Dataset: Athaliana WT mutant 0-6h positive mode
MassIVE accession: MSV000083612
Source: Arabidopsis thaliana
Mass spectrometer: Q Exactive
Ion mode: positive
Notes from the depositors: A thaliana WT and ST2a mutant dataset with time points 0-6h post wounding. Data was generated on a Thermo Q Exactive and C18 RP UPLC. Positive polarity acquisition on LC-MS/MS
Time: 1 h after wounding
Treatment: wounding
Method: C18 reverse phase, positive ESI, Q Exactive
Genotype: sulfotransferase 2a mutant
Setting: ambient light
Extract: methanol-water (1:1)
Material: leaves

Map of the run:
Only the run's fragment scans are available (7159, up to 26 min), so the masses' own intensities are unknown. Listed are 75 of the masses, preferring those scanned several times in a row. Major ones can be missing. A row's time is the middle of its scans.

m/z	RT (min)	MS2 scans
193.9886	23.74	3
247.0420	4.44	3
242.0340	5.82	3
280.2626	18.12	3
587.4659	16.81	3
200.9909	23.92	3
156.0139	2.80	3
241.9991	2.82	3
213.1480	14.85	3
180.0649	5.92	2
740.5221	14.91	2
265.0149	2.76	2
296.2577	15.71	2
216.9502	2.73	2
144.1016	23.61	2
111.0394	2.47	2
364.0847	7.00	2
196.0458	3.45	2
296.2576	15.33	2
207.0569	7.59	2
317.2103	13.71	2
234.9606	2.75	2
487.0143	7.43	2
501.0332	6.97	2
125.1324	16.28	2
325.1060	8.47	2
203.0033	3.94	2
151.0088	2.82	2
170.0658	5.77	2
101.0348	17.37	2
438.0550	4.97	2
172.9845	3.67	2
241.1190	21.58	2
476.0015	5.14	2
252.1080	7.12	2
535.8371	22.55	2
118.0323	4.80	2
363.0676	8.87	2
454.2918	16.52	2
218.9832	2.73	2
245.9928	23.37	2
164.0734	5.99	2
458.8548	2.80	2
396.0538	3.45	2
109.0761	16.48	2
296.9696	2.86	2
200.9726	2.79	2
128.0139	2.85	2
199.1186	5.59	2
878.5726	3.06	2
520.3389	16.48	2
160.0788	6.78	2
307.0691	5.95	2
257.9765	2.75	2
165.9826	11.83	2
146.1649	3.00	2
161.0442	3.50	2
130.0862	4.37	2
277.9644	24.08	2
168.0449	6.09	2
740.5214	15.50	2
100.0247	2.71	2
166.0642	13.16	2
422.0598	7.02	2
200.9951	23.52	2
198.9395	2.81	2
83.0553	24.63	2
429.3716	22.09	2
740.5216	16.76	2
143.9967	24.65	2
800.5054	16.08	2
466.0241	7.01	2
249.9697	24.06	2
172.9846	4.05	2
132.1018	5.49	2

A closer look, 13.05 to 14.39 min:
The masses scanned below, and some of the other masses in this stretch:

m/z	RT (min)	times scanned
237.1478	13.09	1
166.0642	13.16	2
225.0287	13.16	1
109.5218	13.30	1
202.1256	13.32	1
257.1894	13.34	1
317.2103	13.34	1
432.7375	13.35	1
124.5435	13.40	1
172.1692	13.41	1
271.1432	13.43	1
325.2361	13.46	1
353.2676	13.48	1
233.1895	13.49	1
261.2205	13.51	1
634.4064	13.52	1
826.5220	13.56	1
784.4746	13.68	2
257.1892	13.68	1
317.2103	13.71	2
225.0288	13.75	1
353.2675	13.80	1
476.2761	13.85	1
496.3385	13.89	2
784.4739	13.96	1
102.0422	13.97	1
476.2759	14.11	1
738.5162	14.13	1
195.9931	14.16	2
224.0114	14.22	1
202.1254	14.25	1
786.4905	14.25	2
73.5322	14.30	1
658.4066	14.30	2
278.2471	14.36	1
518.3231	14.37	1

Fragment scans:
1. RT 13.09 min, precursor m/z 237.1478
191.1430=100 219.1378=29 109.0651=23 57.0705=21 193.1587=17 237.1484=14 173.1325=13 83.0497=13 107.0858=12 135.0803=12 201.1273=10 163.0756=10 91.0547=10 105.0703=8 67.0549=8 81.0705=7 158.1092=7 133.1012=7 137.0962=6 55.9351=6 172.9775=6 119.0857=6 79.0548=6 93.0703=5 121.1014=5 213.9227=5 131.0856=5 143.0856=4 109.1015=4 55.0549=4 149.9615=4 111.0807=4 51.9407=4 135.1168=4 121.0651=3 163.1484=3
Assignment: Likely formula C14H20O3 ([M+H]+, ion C14H21O3+). (p = 0.95).
Fragment ions: 237.1484 = C14H21O3+ (precursor); 219.1378 = C14H19O2+ (loss of H2O); 201.1273 = C14H17O+ (loss of 2 H2O); 193.1587 = C13H21O+ (loss of CO2); 191.1430 = C13H19O+ (loss of CH2O2); 173.1325 = C13H17+ (loss of CH2O2 + H2O); 163.0756 = C10H11O2+ (loss of C4H10O); 143.0856 = C11H11+; 137.0962 = C9H13O+; 135.0803 = C9H11O+; 133.1012 = C10H13+; 131.0856 = C10H11+; 121.1014 = C9H13+; 119.0857 = C9H11+; 111.0807 = C7H11O+; 109.1015 = C8H13+; 109.0651 = C7H9O+; 107.0858 = C8H11+; 105.0703 = C8H9+; 93.0703 = C7H9+; 91.0547 = C7H7+; 83.0497 = C5H7O+; 81.0705 = C6H9+; 79.0548 = C6H7+; 67.0549 = C5H7+; 57.0705 = C4H9+; 55.0549 = C4H7+

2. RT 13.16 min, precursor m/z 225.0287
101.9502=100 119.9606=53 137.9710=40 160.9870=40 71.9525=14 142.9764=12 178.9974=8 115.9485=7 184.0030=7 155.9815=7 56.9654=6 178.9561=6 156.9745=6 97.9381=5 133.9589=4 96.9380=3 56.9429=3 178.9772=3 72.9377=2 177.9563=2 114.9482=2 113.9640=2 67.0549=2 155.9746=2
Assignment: Reads as inorganic or metal-containing ion. (p = 0.80)

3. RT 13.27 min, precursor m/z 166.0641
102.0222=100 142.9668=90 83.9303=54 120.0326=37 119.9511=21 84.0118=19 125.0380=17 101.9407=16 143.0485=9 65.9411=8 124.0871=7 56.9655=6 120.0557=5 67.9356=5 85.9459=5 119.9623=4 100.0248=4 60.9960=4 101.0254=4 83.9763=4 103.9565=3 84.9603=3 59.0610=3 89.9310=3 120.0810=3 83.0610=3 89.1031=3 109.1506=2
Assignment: Not annotated.

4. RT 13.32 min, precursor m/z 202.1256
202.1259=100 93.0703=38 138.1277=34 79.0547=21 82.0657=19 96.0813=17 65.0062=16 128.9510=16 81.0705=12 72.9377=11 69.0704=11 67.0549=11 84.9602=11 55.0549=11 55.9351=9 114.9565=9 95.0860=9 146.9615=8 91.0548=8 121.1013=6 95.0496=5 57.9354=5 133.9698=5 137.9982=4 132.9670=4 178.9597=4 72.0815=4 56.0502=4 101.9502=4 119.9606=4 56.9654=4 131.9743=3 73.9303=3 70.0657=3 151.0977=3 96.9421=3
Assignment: Tentatively 9-methanesulfinylnonanenitrile, C[S+]([O-])CCCCCCCCC#N (C10H19NOS, [M+H]+). (p = 0.65). Class: Sulfoxides.
Ranked candidates for C10H19NOS [M+H]+: 9-methanesulfinylnonanenitrile, C[S+]([O-])CCCCCCCCC#N, p=0.65; none of these, p=0.35
Fragment ions: 202.1259 = C10H20NOS+ (precursor); 138.1277 = C9H16N+ (loss of CH4OS); 121.1013 = C9H13+; 96.0813 = C6H10N+; 95.0860 = C7H11+; 95.0496 = C6H7O+; 93.0703 = C7H9+; 91.0548 = C7H7+; 82.0657 = C5H8N+; 81.0705 = C6H9+; 79.0547 = C6H7+; 72.0815 = C4H10N+; 70.0657 = C4H8N+; 69.0704 = C5H9+; 67.0549 = C5H7+; 65.0062 = CH5OS+; 56.0502 = C3H6N+; 55.0549 = C4H7+

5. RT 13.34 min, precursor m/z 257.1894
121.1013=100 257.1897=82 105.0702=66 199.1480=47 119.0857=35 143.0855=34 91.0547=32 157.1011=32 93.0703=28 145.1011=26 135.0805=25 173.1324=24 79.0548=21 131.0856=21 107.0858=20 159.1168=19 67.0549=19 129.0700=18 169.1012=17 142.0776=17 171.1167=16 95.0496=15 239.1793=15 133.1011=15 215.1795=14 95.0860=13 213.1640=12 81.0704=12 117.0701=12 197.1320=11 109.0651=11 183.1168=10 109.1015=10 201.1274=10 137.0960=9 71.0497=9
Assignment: The ion is C18H25O+. (p = 1.00). Class: Prenol lipids.
Fragment ions: 257.1897 = C18H25O+ (precursor); 239.1793 = C18H23+ (loss of H2O); 215.1795 = C16H23+ (loss of C2H2O); 213.1640 = C16H21+ (loss of C2H4O); 201.1274 = C14H17O+ (loss of C4H8); 199.1480 = C15H19+ (loss of C3H6O); 183.1168 = C14H15+ (loss of C4H10O); 173.1324 = C13H17+ (loss of C5H8O); 171.1167 = C13H15+ (loss of C5H10O); 169.1012 = C13H13+ (loss of C5H12O); 159.1168 = C12H15+ (loss of C6H10O); 157.1011 = C12H13+; 145.1011 = C11H13+; 143.0855 = C11H11+; 142.0776 = C11H10+•; 137.0960 = C9H13O+; 135.0805 = C9H11O+; 133.1011 = C10H13+; 131.0856 = C10H11+; 129.0700 = C10H9+; 121.1013 = C9H13+; 119.0857 = C9H11+; 117.0701 = C9H9+; 109.1015 = C8H13+; 109.0651 = C7H9O+; 107.0858 = C8H11+; 105.0702 = C8H9+; 95.0860 = C7H11+; 95.0496 = C6H7O+; 93.0703 = C7H9+; 91.0547 = C7H7+; 81.0704 = C6H9+; 79.0548 = C6H7+; 71.0497 = C4H7O+; 67.0549 = C5H7+

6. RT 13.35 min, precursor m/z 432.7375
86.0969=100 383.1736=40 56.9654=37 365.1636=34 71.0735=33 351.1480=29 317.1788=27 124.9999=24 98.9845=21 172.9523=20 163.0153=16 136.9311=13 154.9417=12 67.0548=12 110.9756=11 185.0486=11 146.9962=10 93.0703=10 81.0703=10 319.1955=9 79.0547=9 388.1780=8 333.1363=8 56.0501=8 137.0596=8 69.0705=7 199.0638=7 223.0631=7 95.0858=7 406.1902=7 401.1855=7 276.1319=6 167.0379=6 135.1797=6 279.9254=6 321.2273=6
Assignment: Fragments with one fitting formula: 95.0858 C7H11+, 93.0703 C7H9+, 86.0969 C5H12N+, 81.0703 C6H9+, 79.0547 C6H7+, 69.0705 C5H9+, 67.0548 C5H7+, 56.0501 C3H6N+.

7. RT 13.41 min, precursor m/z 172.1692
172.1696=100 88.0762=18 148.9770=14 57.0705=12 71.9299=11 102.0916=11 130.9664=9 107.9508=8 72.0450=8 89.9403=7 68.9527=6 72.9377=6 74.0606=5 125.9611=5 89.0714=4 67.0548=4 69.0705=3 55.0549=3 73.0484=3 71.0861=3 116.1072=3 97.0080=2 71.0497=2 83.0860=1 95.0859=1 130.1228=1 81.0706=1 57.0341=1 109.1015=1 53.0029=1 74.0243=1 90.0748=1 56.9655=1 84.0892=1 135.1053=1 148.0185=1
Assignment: Likely formula C10H21NO ([M+H]+, ion C10H22NO+).

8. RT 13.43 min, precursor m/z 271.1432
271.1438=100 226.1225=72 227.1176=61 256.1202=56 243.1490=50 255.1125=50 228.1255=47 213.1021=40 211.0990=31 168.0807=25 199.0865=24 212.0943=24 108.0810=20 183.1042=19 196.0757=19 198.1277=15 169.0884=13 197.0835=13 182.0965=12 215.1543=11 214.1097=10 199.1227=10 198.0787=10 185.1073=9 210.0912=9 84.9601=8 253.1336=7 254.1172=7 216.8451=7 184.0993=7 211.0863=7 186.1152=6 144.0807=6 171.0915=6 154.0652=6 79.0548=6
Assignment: Likely formula C16H18N2O2 ([M+H]+, ion C16H19N2O2+). (p = 0.81).
Fragment ions: 271.1438 = C16H19N2O2+ (precursor); 255.1125 = C15H15N2O2+ (loss of CH4); 253.1336 = C16H17N2O+ (loss of H2O); 243.1490 = C15H19N2O+ (loss of CO); 228.1255 = C14H16N2O+•; 227.1176 = C14H15N2O+ (loss of C2H4O); 226.1225 = C15H16NO+ (loss of CH3NO); 215.1543 = C14H19N2+ (loss of C2O2); 213.1021 = C13H13N2O+ (loss of C3H6O); 212.0943 = C13H12N2O+•; 211.0990 = C14H13NO+•; 211.0863 = C13H11N2O+ (loss of C3H8O); 210.0912 = C14H12NO+ (loss of C2H7NO); 199.1227 = C13H15N2+ (loss of C3H4O2); 199.0865 = C12H11N2O+ (loss of C4H8O); 198.1277 = C14H16N+ (loss of C2H3NO2); 198.0787 = C12H10N2O+•; 197.0835 = C13H11NO+•; 196.0757 = C13H10NO+ (loss of C3H9NO); 185.1073 = C12H13N2+ (loss of C4H6O2); 183.1042 = C13H13N+•; 182.0965 = C13H12N+ (loss of C3H7NO2); 171.0915 = C11H11N2+; 169.0884 = C12H11N+•; 168.0807 = C12H10N+; 154.0652 = C11H8N+; 144.0807 = C10H10N+; 108.0810 = C7H10N+; 79.0548 = C6H7+

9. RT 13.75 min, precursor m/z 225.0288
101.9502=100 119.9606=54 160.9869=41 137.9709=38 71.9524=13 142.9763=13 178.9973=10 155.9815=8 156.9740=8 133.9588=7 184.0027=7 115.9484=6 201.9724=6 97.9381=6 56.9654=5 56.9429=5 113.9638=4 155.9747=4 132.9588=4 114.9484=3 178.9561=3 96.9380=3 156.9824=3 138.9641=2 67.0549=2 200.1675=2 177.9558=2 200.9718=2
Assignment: Reads as inorganic or metal-containing ion. (p = 0.80)

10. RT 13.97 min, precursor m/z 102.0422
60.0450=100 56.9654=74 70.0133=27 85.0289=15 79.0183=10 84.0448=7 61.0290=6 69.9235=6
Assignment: Fragments with one fitting formula: 61.0290 C2H5O2+, 60.0450 C2H6NO+.

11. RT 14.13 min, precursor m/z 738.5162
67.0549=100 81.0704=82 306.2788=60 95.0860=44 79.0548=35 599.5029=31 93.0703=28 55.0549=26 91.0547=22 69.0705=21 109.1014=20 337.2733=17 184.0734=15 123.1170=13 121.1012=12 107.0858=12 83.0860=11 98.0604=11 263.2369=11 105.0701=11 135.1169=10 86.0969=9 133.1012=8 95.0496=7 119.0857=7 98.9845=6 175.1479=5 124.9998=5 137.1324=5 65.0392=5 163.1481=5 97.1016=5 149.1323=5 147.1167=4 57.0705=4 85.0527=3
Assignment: Fragments with one fitting formula: 135.1169 C10H15+, 133.1012 C10H13+, 123.1170 C9H15+, 121.1012 C9H13+, 119.0857 C9H11+, 109.1014 C8H13+, 107.0858 C8H11+, 105.0701 C8H9+, 98.0604 C5H8NO+, 95.0860 C7H11+, 95.0496 C6H7O+, 93.0703 C7H9+, 91.0547 C7H7+, 86.0969 C5H12N+, 83.0860 C6H11+, 81.0704 C6H9+, 79.0548 C6H7+, 69.0705 C5H9+, 67.0549 C5H7+, 55.0549 C4H7+. Formula candidates: C41H72NO10+, score 0.21.

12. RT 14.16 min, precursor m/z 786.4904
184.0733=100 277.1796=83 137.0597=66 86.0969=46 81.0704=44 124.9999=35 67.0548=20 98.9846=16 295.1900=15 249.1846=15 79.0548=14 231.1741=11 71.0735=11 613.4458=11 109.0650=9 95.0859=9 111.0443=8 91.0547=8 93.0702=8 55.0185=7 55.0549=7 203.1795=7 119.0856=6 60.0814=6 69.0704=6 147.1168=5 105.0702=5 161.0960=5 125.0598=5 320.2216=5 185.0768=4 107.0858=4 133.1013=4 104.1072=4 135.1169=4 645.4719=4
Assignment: Fragments with one fitting formula: 147.1168 C11H15+, 119.0856 C9H11+, 111.0443 C6H7O2+, 109.0650 C7H9O+, 95.0859 C7H11+, 93.0702 C7H9+, 91.0547 C7H7+, 86.0969 C5H12N+, 81.0704 C6H9+, 79.0548 C6H7+, 69.0704 C5H9+, 67.0548 C5H7+, 60.0814 C3H10N+, 55.0549 C4H7+, 55.0185 C3H3O+.

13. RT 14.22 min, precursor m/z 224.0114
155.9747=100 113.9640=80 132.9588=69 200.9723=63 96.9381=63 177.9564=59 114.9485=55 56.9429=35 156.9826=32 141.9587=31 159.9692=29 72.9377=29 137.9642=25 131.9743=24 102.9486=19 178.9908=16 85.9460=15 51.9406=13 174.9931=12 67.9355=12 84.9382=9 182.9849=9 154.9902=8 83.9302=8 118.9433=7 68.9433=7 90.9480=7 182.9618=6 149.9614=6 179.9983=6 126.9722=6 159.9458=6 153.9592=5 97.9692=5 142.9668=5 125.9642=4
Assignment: Reads as inorganic or metal-containing ion. (p = 0.80)

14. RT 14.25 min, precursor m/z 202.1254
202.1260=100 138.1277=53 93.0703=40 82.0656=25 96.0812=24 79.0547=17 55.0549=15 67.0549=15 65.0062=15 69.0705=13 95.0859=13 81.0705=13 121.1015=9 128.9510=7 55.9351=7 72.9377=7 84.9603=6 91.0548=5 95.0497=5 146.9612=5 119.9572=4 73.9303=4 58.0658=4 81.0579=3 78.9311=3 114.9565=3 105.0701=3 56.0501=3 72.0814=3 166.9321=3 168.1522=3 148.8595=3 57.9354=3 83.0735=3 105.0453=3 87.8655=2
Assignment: Tentatively 9-methanesulfinylnonanenitrile, C[S+]([O-])CCCCCCCCC#N (C10H19NOS, [M+H]+). (p = 0.65). Class: Sulfoxides.
Ranked candidates for C10H19NOS [M+H]+: 9-methanesulfinylnonanenitrile, C[S+]([O-])CCCCCCCCC#N, p=0.65; none of these, p=0.35
Fragment ions: 202.1260 = C10H20NOS+ (precursor); 138.1277 = C9H16N+ (loss of CH4OS); 121.1015 = C9H13+; 105.0701 = C8H9+; 96.0812 = C6H10N+; 95.0859 = C7H11+; 95.0497 = C6H7O+; 93.0703 = C7H9+; 91.0548 = C7H7+; 82.0656 = C5H8N+; 81.0705 = C6H9+; 79.0547 = C6H7+; 72.0814 = C4H10N+; 69.0705 = C5H9+; 67.0549 = C5H7+; 65.0062 = CH5OS+; 58.0658 = C3H8N+; 56.0501 = C3H6N+; 55.0549 = C4H7+

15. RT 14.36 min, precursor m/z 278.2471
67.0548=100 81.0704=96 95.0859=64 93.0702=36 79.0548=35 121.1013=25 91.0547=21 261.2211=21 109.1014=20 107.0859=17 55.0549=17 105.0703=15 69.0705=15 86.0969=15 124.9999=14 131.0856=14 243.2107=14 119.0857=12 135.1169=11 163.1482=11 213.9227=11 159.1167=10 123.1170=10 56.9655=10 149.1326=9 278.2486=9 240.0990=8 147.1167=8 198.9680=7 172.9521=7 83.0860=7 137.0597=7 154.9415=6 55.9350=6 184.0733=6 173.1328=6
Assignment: A weak lead: FA 18:3 amide, C18H31NO, [M+H]+. (p = 0.54).
Fragment ions: 278.2486 = C18H32NO+ (precursor); 261.2211 = C18H29O+ (loss of NH3); 243.2107 = C18H27+ (loss of H2O + NH3); 163.1482 = C12H19+; 149.1326 = C11H17+; 147.1167 = C11H15+; 135.1169 = C10H15+; 131.0856 = C10H11+; 123.1170 = C9H15+; 121.1013 = C9H13+; 119.0857 = C9H11+; 109.1014 = C8H13+; 107.0859 = C8H11+; 105.0703 = C8H9+; 95.0859 = C7H11+; 93.0702 = C7H9+; 91.0547 = C7H7+; 86.0969 = C5H12N+; 83.0860 = C6H11+; 81.0704 = C6H9+; 79.0548 = C6H7+; 69.0705 = C5H9+; 67.0548 = C5H7+; 55.0549 = C4H7+

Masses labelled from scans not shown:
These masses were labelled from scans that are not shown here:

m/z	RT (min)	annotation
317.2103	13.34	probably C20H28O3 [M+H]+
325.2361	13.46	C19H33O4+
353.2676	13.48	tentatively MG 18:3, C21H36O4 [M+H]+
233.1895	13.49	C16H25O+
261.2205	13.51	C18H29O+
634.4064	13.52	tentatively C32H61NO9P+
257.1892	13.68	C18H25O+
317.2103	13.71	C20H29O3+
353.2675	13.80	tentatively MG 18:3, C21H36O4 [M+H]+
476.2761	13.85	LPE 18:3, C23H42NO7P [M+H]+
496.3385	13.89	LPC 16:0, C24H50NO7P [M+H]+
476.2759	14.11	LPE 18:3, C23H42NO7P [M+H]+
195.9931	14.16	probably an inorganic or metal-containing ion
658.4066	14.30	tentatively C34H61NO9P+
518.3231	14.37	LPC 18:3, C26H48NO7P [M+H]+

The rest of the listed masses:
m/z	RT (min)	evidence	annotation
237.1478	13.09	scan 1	probably C14H20O3 [M+H]+
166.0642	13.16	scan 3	unknown
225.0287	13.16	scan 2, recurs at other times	probably an inorganic or metal-containing ion (perhaps background, or a peak's tail)
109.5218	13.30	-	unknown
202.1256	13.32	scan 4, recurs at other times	tentatively 9-methanesulfinylnonanenitrile, C10H19NOS [M+H]+ (perhaps background, or a peak's tail)
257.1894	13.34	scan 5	C18H25O+
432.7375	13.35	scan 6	unknown
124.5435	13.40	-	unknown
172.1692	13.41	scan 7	probably C10H21NO [M+H]+
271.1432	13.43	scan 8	probably C16H18N2O2 [M+H]+
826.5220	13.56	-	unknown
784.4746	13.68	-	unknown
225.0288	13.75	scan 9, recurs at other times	probably an inorganic or metal-containing ion (perhaps background, or a peak's tail)
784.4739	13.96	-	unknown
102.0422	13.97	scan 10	unknown
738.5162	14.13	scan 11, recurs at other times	unknown (perhaps background, or a peak's tail)
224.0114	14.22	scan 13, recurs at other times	probably an inorganic or metal-containing ion (perhaps background, or a peak's tail)
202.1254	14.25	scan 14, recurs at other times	tentatively 9-methanesulfinylnonanenitrile, C10H19NOS [M+H]+ (perhaps background, or a peak's tail)
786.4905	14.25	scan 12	unknown
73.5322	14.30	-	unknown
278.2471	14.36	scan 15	tentatively FA 18:3 amide, C18H31NO [M+H]+